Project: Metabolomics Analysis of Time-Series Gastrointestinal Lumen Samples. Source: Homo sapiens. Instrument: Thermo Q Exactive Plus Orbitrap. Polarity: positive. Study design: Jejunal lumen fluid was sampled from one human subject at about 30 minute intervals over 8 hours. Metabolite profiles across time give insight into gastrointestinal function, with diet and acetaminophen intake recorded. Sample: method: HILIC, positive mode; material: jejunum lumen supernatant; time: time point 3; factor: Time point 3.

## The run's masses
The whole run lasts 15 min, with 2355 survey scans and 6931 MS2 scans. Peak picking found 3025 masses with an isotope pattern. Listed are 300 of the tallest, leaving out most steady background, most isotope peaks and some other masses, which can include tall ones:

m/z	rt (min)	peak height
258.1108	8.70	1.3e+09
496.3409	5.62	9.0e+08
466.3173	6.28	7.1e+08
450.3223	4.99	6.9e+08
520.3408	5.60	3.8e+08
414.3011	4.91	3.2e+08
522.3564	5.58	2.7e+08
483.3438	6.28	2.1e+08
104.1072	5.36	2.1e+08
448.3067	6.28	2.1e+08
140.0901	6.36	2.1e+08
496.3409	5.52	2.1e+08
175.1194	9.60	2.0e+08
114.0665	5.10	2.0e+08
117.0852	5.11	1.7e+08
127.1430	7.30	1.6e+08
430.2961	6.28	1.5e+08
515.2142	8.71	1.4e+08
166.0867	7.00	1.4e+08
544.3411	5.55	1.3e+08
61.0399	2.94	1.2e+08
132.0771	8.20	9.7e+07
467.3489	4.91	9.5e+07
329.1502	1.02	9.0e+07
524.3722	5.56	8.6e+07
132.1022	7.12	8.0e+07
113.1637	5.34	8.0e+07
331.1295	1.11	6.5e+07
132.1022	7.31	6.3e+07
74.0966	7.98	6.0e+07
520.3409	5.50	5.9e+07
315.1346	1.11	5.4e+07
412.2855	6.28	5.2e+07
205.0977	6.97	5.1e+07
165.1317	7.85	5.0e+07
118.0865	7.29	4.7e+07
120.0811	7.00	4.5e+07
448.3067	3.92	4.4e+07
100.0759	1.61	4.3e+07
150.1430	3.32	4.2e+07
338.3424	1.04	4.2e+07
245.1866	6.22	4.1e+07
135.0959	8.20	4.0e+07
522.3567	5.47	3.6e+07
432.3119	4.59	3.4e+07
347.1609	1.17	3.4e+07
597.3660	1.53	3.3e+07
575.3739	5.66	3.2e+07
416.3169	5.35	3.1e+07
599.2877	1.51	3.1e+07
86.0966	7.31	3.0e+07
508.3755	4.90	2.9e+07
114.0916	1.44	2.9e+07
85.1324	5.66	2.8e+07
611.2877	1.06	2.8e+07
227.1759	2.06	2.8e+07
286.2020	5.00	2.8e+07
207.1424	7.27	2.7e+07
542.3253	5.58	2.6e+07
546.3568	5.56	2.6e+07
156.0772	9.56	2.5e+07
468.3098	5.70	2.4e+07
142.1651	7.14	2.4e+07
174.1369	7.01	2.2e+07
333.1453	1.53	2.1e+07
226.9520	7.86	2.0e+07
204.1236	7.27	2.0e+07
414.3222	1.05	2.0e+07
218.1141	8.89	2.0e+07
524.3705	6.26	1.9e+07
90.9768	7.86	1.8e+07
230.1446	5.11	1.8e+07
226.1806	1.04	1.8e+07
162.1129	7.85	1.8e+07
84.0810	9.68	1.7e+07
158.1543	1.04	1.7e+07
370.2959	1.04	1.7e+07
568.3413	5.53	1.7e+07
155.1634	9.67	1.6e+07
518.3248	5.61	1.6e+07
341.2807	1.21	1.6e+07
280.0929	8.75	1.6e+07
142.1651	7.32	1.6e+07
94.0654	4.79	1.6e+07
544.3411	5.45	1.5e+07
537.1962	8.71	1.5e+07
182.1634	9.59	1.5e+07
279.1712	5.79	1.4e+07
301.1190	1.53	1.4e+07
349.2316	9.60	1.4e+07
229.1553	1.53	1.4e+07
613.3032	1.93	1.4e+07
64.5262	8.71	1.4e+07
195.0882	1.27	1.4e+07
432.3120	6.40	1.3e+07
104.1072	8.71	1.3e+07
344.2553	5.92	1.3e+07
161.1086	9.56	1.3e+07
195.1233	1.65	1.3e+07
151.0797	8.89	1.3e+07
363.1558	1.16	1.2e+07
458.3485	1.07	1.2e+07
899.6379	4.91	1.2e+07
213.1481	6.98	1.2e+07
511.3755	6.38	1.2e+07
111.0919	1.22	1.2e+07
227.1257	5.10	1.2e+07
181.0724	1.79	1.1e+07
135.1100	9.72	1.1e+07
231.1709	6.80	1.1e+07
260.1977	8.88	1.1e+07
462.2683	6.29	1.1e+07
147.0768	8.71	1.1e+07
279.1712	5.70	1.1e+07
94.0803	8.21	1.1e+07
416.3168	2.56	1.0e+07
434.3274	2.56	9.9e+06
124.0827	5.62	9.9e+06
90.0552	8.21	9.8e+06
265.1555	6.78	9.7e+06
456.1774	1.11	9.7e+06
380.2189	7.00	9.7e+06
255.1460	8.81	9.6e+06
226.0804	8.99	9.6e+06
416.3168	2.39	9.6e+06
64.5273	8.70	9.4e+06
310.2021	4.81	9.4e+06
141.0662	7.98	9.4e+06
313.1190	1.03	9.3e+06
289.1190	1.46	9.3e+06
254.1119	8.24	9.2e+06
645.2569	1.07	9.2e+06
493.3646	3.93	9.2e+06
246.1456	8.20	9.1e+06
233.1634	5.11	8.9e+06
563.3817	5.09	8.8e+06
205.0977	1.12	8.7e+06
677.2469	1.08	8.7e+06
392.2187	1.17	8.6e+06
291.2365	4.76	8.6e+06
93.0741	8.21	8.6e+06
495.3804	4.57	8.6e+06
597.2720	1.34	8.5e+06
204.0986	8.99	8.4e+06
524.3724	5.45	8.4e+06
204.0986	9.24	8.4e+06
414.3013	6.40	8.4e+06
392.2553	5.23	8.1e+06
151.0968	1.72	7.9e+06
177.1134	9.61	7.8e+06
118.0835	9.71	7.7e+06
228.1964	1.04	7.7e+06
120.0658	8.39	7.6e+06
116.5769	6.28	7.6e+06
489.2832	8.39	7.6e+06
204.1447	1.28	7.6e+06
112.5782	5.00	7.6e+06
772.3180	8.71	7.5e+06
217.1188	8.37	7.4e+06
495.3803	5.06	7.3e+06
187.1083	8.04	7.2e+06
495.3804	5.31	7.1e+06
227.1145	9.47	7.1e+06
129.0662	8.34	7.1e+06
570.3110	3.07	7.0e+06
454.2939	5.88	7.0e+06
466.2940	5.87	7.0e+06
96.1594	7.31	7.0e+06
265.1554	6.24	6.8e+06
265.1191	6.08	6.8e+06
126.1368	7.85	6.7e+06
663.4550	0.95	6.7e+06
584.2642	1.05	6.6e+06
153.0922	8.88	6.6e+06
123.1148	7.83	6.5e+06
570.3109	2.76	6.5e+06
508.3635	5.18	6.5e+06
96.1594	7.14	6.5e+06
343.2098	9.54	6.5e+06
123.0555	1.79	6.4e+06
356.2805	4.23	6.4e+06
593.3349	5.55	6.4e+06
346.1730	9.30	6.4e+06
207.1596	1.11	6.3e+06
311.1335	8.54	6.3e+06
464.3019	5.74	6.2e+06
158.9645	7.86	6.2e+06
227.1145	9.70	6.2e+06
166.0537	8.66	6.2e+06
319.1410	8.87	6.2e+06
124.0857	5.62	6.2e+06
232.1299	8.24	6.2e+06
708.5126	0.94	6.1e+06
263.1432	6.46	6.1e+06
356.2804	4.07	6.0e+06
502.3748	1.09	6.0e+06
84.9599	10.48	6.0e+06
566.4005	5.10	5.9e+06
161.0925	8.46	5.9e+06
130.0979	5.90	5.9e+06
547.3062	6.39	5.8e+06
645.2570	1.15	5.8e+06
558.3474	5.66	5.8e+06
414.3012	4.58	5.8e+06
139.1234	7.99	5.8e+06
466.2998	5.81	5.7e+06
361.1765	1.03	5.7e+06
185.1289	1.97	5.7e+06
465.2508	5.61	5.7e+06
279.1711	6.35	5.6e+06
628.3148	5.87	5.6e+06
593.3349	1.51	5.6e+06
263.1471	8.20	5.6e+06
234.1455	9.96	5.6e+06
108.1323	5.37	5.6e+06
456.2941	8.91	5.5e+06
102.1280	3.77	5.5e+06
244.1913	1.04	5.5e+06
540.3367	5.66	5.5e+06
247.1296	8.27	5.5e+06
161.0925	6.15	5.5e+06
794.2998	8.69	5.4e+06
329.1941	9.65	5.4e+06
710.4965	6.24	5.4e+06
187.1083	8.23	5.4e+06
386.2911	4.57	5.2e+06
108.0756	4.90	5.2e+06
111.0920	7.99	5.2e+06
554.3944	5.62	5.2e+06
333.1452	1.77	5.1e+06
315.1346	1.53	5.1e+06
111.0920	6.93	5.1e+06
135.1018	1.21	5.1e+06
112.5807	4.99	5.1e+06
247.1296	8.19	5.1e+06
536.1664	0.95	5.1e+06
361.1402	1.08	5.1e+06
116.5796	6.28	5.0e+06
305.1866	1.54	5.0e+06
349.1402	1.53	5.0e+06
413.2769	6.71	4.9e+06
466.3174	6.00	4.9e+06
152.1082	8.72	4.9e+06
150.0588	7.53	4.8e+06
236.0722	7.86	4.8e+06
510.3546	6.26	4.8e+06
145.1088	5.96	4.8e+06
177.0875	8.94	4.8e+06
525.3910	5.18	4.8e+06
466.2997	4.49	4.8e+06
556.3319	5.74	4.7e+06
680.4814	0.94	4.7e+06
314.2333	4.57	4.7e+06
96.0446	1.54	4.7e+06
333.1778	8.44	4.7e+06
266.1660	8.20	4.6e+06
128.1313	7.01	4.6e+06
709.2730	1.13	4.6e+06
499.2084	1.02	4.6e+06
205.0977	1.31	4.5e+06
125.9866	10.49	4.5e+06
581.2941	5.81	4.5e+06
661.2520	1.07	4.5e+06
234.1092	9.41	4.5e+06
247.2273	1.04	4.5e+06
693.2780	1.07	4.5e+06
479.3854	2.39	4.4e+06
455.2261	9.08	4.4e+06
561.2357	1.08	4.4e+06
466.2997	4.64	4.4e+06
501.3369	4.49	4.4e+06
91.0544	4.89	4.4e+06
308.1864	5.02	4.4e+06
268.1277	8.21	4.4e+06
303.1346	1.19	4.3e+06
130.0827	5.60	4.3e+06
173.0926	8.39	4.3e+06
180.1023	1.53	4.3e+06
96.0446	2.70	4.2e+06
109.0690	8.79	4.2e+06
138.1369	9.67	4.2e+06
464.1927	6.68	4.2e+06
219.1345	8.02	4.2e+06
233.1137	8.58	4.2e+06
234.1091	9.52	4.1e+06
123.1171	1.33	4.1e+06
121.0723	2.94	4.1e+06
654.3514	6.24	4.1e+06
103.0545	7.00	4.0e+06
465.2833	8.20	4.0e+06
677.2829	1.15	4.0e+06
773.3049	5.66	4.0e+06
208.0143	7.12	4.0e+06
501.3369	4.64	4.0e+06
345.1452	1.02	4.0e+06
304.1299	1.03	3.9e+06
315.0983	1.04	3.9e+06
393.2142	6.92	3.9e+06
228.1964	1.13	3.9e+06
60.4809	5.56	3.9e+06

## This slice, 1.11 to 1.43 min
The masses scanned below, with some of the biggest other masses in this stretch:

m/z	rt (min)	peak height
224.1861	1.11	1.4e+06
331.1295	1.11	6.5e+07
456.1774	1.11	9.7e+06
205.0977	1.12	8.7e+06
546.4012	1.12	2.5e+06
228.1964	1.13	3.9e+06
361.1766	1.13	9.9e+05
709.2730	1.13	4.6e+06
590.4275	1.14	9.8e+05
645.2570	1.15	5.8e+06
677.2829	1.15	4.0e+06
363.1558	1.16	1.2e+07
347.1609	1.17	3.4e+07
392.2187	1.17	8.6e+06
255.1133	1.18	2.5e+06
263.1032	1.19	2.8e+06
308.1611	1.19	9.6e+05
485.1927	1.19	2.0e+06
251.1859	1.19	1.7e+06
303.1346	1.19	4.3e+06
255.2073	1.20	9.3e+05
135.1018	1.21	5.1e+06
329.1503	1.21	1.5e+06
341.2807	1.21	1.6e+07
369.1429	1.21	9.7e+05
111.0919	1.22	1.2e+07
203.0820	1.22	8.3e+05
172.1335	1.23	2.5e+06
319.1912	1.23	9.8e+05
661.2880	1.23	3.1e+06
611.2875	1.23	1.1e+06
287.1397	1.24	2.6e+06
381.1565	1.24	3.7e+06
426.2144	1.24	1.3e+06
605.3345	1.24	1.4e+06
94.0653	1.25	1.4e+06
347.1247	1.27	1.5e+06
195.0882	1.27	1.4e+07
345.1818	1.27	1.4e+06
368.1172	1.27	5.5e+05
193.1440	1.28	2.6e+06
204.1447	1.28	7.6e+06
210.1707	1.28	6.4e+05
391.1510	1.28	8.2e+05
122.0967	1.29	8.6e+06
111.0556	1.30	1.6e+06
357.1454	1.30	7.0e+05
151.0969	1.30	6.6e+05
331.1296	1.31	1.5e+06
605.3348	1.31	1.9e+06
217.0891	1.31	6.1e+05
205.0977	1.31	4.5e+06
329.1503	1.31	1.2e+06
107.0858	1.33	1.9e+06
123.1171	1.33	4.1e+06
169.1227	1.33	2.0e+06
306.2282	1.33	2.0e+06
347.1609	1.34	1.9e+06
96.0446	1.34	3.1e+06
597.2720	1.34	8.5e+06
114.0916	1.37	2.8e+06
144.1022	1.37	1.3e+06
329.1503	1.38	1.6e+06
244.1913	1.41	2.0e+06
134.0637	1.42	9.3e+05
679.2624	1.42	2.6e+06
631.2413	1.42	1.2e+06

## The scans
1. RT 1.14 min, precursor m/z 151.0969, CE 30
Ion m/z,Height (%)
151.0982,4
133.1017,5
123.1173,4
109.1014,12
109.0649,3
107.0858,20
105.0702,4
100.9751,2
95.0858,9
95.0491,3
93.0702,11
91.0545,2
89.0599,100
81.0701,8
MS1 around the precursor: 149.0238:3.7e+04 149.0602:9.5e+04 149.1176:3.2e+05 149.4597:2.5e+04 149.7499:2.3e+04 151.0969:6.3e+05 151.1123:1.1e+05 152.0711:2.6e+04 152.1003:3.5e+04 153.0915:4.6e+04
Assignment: Likely Triethylene glycol, OCCOCCOCCO (C6H14O4, [M+H]+).
Assigned peaks:
151.0982 = C6H15O4+ (precursor)
89.0599 = C4H9O2+ from *CCOCCO
Chance of each structure for C6H14O4 [M+H]+:
Triethylene glycol, OCCOCCOCCO, p=0.77
something else, p=0.23

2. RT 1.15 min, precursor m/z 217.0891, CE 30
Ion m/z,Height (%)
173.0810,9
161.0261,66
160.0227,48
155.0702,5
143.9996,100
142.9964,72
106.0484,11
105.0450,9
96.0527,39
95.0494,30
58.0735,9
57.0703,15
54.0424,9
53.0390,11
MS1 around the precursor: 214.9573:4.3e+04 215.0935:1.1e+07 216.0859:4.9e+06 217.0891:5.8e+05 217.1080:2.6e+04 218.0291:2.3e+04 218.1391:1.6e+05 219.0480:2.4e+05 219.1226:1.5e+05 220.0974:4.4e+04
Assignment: Probably not a sample metabolite as such: magnesium adduct ion, MgC4H16N3O4Na+.

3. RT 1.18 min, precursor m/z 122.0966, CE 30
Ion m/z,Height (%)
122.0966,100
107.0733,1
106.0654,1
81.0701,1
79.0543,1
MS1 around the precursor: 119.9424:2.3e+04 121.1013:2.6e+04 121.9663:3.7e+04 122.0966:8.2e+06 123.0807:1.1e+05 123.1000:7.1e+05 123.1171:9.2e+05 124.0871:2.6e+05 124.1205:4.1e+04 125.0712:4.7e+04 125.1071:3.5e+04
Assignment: Ion formula C8H12N+; adduct and structure open.
Assigned peaks:
122.0966 = C8H12N+ (precursor)
107.0733 = C7H9N+•
106.0654 = C7H8N+ (CH4 lost)
81.0701 = C6H9+ (C2H3N lost)
79.0543 = C6H7+ (C2H5N lost)

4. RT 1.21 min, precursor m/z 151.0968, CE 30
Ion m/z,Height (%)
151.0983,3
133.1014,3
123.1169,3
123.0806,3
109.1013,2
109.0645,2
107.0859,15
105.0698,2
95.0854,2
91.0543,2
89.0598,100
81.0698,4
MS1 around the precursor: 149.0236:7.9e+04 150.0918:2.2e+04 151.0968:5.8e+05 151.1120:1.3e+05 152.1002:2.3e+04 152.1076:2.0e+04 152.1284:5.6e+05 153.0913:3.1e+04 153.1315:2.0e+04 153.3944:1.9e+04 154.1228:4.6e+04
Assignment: Likely Triethylene glycol, OCCOCCOCCO (C6H14O4, [M+H]+). Likely class: Organooxygen compounds.
Assigned peaks:
151.0983 = C6H15O4+ (precursor)
89.0598 = C4H9O2+ from *CCOCCO
Chance of each structure for C6H14O4 [M+H]+:
Triethylene glycol, OCCOCCOCCO, p=0.77
something else, p=0.23

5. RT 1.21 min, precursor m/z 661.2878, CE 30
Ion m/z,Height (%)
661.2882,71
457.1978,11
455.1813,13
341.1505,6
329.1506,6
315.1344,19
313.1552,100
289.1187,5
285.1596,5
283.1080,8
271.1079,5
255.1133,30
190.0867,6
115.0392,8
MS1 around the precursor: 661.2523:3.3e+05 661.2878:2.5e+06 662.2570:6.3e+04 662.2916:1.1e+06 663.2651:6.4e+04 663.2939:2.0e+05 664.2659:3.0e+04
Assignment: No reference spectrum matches. No formula scored well. Low-mass fragments fit 115.0392 C5H7O3+.

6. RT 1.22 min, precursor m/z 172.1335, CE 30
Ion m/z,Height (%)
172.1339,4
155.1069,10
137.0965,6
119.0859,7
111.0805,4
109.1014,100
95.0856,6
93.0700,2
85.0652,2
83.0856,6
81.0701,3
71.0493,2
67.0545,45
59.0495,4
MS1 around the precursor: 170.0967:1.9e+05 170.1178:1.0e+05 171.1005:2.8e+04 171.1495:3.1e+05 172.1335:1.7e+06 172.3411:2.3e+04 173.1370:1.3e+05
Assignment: Ion formula C9H18NO2+; adduct and structure open.
Assigned peaks:
172.1339 = C9H18NO2+ (precursor)
155.1069 = C9H15O2+ (NH3 lost)
137.0965 = C9H13O+ (H2O + NH3 lost)
119.0859 = C9H11+ (2 H2O + NH3 lost)
109.1014 = C8H13+ (CH5NO2 lost)
95.0856 = C7H11+ (C2H7NO2 lost)
83.0856 = C6H11+ (C3H7NO2 lost)
67.0545 = C5H7+ (C4H11NO2 lost)

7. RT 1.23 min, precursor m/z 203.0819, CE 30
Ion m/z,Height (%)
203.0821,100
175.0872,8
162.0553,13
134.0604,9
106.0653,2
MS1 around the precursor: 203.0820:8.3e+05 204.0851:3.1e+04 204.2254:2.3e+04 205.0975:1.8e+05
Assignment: Ion formula C11H11N2O2+; adduct and structure open.
Assigned peaks:
203.0821 = C11H11N2O2+ (precursor)
175.0872 = C10H11N2O+ (CO lost)
162.0553 = C9H8NO2+ (C2H3N lost)
134.0604 = C8H8NO+ (C3H3NO lost)
106.0653 = C7H8N+ (C4H3NO2 lost)

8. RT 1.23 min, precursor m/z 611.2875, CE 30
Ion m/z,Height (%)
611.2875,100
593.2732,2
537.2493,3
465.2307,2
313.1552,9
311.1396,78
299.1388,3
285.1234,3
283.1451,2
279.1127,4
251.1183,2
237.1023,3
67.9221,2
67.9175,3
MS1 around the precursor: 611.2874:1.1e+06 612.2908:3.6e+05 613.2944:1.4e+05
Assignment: C35H39N4O6+; most likely C35H38N4O6 as [M+H]+. No structure assigned. Likely class: Tetrapyrroles and derivatives.
Assigned peaks:
611.2875 = C35H39N4O6+ (precursor)
313.1552 = C18H21N2O3+
311.1396 = C18H19N2O3+
279.1127 = C17H15N2O2+

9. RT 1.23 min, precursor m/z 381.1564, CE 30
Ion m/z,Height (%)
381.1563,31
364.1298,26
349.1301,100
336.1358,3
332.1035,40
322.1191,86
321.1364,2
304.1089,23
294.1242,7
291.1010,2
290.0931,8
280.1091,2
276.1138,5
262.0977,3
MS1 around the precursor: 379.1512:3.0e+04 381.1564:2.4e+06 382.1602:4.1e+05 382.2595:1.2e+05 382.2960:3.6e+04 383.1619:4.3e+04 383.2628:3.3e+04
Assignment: Tentative composition C20H21N4O4+.
Assigned peaks:
381.1563 = C20H21N4O4+ (precursor)
364.1298 = C20H18N3O4+ (NH3 lost)
349.1301 = C19H17N4O3+ (CH4O lost)
332.1035 = C19H14N3O3+
322.1191 = C18H16N3O3+ (C2H5NO lost)
304.1089 = C18H14N3O2+ (C2H7NO2 lost)
294.1242 = C17H16N3O2+ (C3H5NO2 lost)
290.0931 = C17H12N3O2+ (C3H9NO2 lost)
276.1138 = C17H14N3O+ (C3H7NO3 lost)

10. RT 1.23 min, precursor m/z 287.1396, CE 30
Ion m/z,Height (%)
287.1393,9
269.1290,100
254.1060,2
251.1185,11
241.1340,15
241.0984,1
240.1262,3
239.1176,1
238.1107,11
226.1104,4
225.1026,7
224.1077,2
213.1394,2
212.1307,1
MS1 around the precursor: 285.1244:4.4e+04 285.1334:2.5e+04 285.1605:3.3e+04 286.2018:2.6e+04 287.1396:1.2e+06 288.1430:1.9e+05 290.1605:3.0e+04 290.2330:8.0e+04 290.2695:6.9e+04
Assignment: C16H19N2O3+; most likely C16H18N2O3 as [M+H]+. No structure assigned.
Assigned peaks:
287.1393 = C16H19N2O3+ (precursor)
269.1290 = C16H17N2O2+ (H2O lost)
251.1185 = C16H15N2O+ (2 H2O lost)
241.1340 = C15H17N2O+ (CH2O2 lost)
238.1107 = C15H14N2O+•
225.1026 = C14H13N2O+ (C2H6O2 lost)

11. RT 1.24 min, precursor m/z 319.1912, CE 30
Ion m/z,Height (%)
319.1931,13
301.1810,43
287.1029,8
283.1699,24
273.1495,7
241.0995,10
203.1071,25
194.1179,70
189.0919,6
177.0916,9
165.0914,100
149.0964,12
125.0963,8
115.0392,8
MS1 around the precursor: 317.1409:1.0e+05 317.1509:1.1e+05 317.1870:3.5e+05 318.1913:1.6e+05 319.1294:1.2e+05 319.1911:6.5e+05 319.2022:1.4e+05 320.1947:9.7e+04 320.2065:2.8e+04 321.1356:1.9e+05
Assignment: C19H27O4+; most likely C19H26O4 as [M+H]+. No structure assigned.
Assigned peaks:
319.1931 = C19H27O4+ (precursor)
301.1810 = C19H25O3+ (H2O lost)
283.1699 = C19H23O2+ (2 H2O lost)
273.1495 = C17H21O3+ (C2H6O lost)
203.1071 = C13H15O2+ (C6H12O2 lost)
189.0919 = C12H13O2+ (C7H14O2 lost)
177.0916 = C11H13O2+ (C8H14O2 lost)
165.0914 = C10H13O2+ (C9H14O2 lost)
149.0964 = C10H13O+ (C9H14O3 lost)
125.0963 = C8H13O+ (C11H14O3 lost)
115.0392 = C5H7O3+
Chance of each structure for C19H26O4 [M+H]+:
Cc1c(C)c2c(c(C)c1O)C=CC(C)(CCCC(C)C(=O)O)O2 (in silico), p=0.12
something else, p=0.88

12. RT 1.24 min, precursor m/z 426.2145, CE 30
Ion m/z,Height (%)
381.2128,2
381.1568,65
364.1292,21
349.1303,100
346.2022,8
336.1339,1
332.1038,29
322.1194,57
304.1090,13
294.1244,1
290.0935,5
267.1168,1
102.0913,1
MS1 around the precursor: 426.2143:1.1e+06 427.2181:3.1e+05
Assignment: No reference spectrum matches. No formula scored well. Precursor loses C2H7N to 381.1568.

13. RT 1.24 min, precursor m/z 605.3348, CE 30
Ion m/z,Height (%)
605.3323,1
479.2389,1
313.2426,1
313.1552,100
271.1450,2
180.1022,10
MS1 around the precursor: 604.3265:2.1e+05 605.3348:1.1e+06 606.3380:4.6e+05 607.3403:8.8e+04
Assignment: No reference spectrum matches. Candidate ion formulas, none certain: C34H45N4O6+ 0.32.

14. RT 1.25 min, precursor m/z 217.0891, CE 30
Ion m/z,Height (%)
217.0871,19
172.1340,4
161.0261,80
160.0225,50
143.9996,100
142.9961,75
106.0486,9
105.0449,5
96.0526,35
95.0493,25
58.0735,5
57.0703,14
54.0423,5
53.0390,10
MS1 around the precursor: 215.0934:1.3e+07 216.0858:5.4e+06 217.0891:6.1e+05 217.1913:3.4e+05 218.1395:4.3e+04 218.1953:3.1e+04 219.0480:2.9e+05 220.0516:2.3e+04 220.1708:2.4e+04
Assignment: Probably not a sample metabolite as such: magnesium adduct ion, MgC4H16N3O4Na+.

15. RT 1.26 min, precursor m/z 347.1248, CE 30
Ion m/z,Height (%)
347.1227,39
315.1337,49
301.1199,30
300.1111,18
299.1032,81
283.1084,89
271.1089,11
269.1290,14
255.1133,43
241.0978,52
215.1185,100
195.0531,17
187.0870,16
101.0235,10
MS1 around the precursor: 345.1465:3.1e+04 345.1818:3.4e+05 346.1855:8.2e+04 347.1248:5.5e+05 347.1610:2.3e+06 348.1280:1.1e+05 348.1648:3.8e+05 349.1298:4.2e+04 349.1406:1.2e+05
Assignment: Ion formula C17H19N2O6+; adduct and structure open.
Assigned peaks:
347.1227 = C17H19N2O6+ (precursor)
301.1199 = C16H17N2O4+ (CH2O2 lost)
300.1111 = C16H16N2O4+•
299.1032 = C16H15N2O4+ (CH4O2 lost)
283.1084 = C16H15N2O3+ (CH2O2 + H2O lost)
271.1089 = C15H15N2O3+ (C2H4O3 lost)
269.1290 = C16H17N2O2+ (CH2O4 lost)
255.1133 = C15H15N2O2+ (C2H4O4 lost)
241.0978 = C14H13N2O2+ (C3H6O4 lost)
215.1185 = C13H15N2O+ (C4H4O5 lost)
195.0531 = C9H9NO4+•
187.0870 = C11H11N2O+ (C6H8O5 lost)
101.0235 = C4H5O3+

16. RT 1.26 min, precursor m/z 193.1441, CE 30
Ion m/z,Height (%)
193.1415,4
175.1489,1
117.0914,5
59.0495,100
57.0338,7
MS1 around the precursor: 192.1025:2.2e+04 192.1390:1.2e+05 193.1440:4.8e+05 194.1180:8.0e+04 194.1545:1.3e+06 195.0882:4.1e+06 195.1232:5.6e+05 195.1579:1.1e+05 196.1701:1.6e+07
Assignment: C9H21O4+; most likely C9H20O4 as [M+H]+. No structure assigned. Likely class: Organooxygen compounds.
Assigned peaks:
117.0914 = C6H13O2+ (C3H8O2 lost)
59.0495 = C3H7O+ (C6H14O3 lost)
57.0338 = C3H5O+
Chance of each structure for C9H20O4 [M+H]+:
3-[3-(3-hydroxypropoxy)propoxy]propan-1-ol, OCCCOCCCOCCCO, p=0.15
2-[2-(2-hydroxypropoxy)propoxy]propan-1-ol, CC(O)COC(C)COC(C)CO, p=0.07
something else, p=0.78

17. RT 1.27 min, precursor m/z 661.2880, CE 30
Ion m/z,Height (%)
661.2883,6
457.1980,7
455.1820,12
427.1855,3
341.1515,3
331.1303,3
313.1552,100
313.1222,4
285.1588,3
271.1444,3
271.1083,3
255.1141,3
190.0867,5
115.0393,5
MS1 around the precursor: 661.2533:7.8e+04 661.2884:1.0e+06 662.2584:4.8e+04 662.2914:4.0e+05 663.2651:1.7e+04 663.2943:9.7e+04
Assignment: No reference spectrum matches. No formula scored well. Low-mass fragments fit 115.0393 C5H7O3+.

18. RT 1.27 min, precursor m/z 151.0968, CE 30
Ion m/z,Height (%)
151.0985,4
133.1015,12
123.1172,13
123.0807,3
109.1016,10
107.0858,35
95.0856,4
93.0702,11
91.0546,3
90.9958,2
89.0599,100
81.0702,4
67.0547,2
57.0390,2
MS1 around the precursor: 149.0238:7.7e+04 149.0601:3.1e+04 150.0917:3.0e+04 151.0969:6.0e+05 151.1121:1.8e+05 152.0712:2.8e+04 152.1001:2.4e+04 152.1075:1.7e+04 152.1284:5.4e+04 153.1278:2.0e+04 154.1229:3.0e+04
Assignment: Likely Triethylene glycol, OCCOCCOCCO (C6H14O4, [M+H]+). Likely class: Organooxygen compounds.
Assigned peaks:
151.0985 = C6H15O4+ (precursor)
89.0599 = C4H9O2+ from *CCOCCO
Chance of each structure for C6H14O4 [M+H]+:
Triethylene glycol, OCCOCCOCCO, p=0.77
something else, p=0.23

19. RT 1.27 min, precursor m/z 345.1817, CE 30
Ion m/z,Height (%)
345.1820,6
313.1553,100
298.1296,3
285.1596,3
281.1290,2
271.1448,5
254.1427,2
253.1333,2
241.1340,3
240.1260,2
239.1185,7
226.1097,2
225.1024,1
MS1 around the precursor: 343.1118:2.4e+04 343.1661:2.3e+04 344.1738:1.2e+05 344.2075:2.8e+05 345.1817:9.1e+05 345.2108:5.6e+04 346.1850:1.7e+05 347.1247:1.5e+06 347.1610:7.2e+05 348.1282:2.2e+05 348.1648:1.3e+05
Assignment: C19H25N2O4+; most likely C19H24N2O4 as [M+H]+. No structure assigned.
Assigned peaks:
345.1820 = C19H25N2O4+ (precursor)
313.1553 = C18H21N2O3+ (CH4O lost)
271.1448 = C16H19N2O2+ (C3H6O2 lost)
239.1185 = C15H15N2O+ (C4H10O3 lost)

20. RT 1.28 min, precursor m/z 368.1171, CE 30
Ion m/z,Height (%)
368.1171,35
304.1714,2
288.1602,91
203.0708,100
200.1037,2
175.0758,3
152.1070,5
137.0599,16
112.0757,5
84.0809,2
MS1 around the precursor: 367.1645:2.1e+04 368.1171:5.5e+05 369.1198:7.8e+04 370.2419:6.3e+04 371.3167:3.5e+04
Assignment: C17H22NO6S+; most likely C17H21NO6S as [M+H]+. No structure assigned.
Assigned peaks:
368.1171 = C17H22NO6S+ (precursor)
288.1602 = C17H22NO3+ (SO3 lost)
203.0708 = C12H11O3+ (C5H11NO3S lost)
152.1070 = C9H14NO+
137.0599 = C8H9O2+
112.0757 = C6H10NO+
Chance of each structure for C17H21NO6S [M+H]+:
COc1cc(C=CC=CC(=O)N2CCCCC2)ccc1OS(=O)(=O)O (in silico), p=0.21
something else, p=0.79

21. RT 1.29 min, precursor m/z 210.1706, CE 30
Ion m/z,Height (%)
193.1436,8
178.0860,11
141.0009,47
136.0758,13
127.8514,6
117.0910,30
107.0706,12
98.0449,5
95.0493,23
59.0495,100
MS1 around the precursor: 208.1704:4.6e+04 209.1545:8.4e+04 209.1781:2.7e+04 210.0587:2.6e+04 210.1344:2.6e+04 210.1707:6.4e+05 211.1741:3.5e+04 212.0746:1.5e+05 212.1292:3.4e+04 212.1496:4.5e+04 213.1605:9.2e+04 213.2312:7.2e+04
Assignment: Appears at about the same time as scan 16, and the two masses fit one molecule, C9H20O4, as [M+H]+ there and [M+NH4]+ here. The ion is then C9H24NO4+.
Assigned peaks:
193.1436 = C9H21O4+ (NH3 lost)
117.0910 = C6H13O2+
107.0706 = C4H11O3+ (C5H13NO lost)
95.0493 = C6H7O+
59.0495 = C3H7O+

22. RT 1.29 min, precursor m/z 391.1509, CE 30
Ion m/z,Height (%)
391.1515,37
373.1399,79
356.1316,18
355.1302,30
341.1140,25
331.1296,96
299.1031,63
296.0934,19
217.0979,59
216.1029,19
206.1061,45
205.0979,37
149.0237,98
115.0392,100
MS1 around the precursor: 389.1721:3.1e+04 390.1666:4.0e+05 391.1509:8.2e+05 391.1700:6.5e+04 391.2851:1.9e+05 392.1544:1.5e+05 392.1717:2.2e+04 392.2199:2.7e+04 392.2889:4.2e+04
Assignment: Tentative composition C19H23N2O7+.
Assigned peaks:
391.1515 = C19H23N2O7+ (precursor)
373.1399 = C19H21N2O6+ (H2O lost)
355.1302 = C19H19N2O5+ (2 H2O lost)
341.1140 = C18H17N2O5+
331.1296 = C17H19N2O5+ (C2H4O2 lost)
299.1031 = C16H15N2O4+ (C3H8O3 lost)
296.0934 = C17H14NO4+
217.0979 = C12H13N2O2+ (C7H10O5 lost)
216.1029 = C13H14NO2+ (C6H9NO5 lost)
206.1061 = C11H14N2O2+•
205.0979 = C11H13N2O2+ (C8H10O5 lost)
149.0237 = C8H5O3+
115.0392 = C5H7O3+

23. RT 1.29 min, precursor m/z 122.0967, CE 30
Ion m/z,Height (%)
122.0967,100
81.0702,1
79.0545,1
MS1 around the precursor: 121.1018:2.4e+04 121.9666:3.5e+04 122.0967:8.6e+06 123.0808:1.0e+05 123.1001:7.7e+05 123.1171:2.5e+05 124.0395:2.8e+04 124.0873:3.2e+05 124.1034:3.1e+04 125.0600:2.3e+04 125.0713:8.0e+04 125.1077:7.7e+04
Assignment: Ion formula C8H12N+; adduct and structure open. A better scan would help confirm this.
Assigned peaks:
122.0967 = C8H12N+ (precursor)
81.0702 = C6H9+ (C2H3N lost)
79.0545 = C6H7+ (C2H5N lost)

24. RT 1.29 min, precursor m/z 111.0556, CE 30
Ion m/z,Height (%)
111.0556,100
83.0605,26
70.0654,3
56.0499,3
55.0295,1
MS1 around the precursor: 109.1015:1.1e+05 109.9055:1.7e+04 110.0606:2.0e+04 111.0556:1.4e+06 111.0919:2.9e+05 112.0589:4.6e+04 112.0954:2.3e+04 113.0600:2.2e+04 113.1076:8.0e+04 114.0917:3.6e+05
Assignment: C5H7N2O+; most likely C5H6N2O as [M+H]+. No structure assigned.
Assigned peaks:
111.0556 = C5H7N2O+ (precursor)
83.0605 = C4H7N2+ (CO lost)
56.0499 = C3H6N+ (C2HNO lost)
Chance of each structure for C5H6N2O [M+H]+:
1-Acetylimidazole, CC(=O)n1ccnc1, p=0.30
something else, p=0.70

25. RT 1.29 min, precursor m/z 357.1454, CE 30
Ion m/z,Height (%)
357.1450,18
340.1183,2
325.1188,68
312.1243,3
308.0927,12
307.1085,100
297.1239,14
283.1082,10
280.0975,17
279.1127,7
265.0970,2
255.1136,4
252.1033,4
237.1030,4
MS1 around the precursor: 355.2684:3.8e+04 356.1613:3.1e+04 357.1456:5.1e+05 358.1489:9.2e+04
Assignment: C19H21N2O5+; most likely C19H20N2O5 as [M+H]+. No structure assigned. Likely class: Indoles and derivatives.
Assigned peaks:
357.1450 = C19H21N2O5+ (precursor)
325.1188 = C18H17N2O4+ (CH4O lost)
308.0927 = C18H14NO4+
307.1085 = C18H15N2O3+
297.1239 = C17H17N2O3+ (C2H4O2 lost)
283.1082 = C16H15N2O3+ (C3H6O2 lost)
280.0975 = C17H14NO3+ (C2H7NO2 lost)
279.1127 = C17H15N2O2+ (C2H6O3 lost)
255.1136 = C15H15N2O2+ (C4H6O3 lost)

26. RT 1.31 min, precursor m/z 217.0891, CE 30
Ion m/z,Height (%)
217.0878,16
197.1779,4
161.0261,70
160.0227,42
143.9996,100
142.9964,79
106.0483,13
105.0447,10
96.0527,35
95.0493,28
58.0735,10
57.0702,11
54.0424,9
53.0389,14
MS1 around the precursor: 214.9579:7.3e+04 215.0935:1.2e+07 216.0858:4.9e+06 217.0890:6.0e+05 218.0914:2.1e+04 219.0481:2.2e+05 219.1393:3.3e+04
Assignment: Probably not a sample metabolite as such: magnesium adduct ion, MgC4H16N3O4Na+.

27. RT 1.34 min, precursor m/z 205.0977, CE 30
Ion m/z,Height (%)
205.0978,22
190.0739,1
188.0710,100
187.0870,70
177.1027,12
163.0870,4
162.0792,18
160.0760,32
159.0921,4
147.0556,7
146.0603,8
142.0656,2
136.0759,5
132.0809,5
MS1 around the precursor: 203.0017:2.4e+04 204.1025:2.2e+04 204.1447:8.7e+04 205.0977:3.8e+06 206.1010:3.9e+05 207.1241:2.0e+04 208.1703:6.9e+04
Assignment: Ion formula C11H13N2O2+; adduct and structure open.
Assigned peaks:
205.0978 = C11H13N2O2+ (precursor)
188.0710 = C11H10NO2+ (NH3 lost)
187.0870 = C11H11N2O+ (H2O lost)
177.1027 = C10H13N2O+ (CO lost)
162.0792 = C9H10N2O+•
160.0760 = C10H10NO+ (CH3NO lost)
147.0556 = C8H7N2O+ (C3H6O lost)
146.0603 = C9H8NO+ (C2H5NO lost)
136.0759 = C8H10NO+ (C3H3NO lost)
132.0809 = C9H10N+ (C2H3NO2 lost)

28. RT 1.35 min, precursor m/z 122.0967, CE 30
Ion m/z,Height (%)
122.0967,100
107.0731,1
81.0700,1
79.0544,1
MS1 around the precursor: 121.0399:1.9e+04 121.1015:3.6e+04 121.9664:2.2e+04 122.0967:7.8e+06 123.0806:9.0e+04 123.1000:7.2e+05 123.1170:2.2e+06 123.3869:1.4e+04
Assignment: Ion formula C8H12N+; adduct and structure open.
Assigned peaks:
122.0967 = C8H12N+ (precursor)
107.0731 = C7H9N+•
81.0700 = C6H9+ (C2H3N lost)
79.0544 = C6H7+ (C2H5N lost)

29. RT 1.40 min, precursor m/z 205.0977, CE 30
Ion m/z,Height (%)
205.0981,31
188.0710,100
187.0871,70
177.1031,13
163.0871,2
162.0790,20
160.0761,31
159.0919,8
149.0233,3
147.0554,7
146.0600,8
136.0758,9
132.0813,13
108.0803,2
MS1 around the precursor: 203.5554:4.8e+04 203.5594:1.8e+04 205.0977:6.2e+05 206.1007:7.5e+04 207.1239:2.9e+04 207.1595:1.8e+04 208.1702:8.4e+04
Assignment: Ion formula C11H13N2O2+; adduct and structure open.
Assigned peaks:
205.0981 = C11H13N2O2+ (precursor)
188.0710 = C11H10NO2+ (NH3 lost)
187.0871 = C11H11N2O+ (H2O lost)
177.1031 = C10H13N2O+ (CO lost)
162.0790 = C9H10N2O+•
160.0761 = C10H10NO+ (CH3NO lost)
159.0919 = C10H11N2+ (CH2O2 lost)
147.0554 = C8H7N2O+ (C3H6O lost)
146.0600 = C9H8NO+ (C2H5NO lost)
136.0758 = C8H10NO+ (C3H3NO lost)
132.0813 = C9H10N+ (C2H3NO2 lost)

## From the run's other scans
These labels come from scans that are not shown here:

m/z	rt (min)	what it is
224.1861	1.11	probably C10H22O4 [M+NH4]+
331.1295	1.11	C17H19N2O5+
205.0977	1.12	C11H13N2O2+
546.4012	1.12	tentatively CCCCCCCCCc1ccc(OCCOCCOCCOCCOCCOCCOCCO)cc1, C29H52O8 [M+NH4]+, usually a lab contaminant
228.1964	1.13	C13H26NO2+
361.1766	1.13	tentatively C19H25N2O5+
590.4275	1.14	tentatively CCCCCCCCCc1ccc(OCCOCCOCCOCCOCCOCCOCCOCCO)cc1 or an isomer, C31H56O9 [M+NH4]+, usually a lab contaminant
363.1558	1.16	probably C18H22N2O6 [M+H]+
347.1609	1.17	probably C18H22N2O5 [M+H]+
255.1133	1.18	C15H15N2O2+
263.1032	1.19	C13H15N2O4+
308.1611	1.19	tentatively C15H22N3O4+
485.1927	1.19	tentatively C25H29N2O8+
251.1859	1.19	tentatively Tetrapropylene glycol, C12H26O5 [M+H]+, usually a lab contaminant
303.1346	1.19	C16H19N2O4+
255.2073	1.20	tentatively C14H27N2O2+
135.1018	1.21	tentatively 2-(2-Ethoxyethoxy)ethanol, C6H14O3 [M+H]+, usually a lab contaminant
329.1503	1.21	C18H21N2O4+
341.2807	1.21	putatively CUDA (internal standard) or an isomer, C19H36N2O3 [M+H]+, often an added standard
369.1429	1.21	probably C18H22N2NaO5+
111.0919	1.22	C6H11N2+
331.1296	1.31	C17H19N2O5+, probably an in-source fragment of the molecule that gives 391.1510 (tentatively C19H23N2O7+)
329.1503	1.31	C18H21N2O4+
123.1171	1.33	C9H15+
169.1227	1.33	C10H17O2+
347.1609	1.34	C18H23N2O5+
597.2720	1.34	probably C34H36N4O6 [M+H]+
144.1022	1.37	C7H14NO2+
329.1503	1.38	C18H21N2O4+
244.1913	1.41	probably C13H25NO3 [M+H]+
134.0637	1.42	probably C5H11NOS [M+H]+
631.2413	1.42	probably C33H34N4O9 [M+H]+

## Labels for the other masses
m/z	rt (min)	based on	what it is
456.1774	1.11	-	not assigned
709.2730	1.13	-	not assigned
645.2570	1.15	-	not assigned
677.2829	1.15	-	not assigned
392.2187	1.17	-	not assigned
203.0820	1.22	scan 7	C11H11N2O2+
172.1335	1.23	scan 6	C9H18NO2+
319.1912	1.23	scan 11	probably C19H26O4 [M+H]+
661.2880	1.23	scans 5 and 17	not assigned
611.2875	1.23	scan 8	probably C35H38N4O6 [M+H]+
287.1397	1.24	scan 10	probably C16H18N2O3 [M+H]+
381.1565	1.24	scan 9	tentatively C20H21N4O4+
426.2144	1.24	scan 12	not assigned
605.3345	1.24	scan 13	not assigned
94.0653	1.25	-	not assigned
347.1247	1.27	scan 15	C17H19N2O6+
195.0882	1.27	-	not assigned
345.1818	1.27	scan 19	probably C19H24N2O4 [M+H]+
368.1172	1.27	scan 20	probably C17H21NO6S [M+H]+
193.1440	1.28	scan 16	probably C9H20O4 [M+H]+
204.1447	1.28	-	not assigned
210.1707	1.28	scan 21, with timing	probably [M+NH4]+ of the molecule that gives 193.1440 (C9H20O4)
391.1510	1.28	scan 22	tentatively C19H23N2O7+
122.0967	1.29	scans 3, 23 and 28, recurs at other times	C8H12N+ (perhaps background, or a peak's tail)
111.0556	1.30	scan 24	probably C5H6N2O [M+H]+
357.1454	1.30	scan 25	probably C19H20N2O5 [M+H]+
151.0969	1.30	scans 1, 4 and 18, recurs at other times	likely Triethylene glycol, C6H14O4 [M+H]+, usually a lab contaminant (perhaps background, or a peak's tail)
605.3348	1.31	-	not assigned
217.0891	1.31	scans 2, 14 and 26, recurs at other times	probably a magnesium adduct ion (perhaps background, or a peak's tail)
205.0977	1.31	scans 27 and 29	C11H13N2O2+
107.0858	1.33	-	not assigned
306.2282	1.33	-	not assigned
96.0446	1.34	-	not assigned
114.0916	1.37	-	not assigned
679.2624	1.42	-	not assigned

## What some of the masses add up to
- At 1.28 min, 2 masses probably come from one molecule, C9H20O4: 193.1440 [M+H]+ and 210.1707 [M+NH4]+.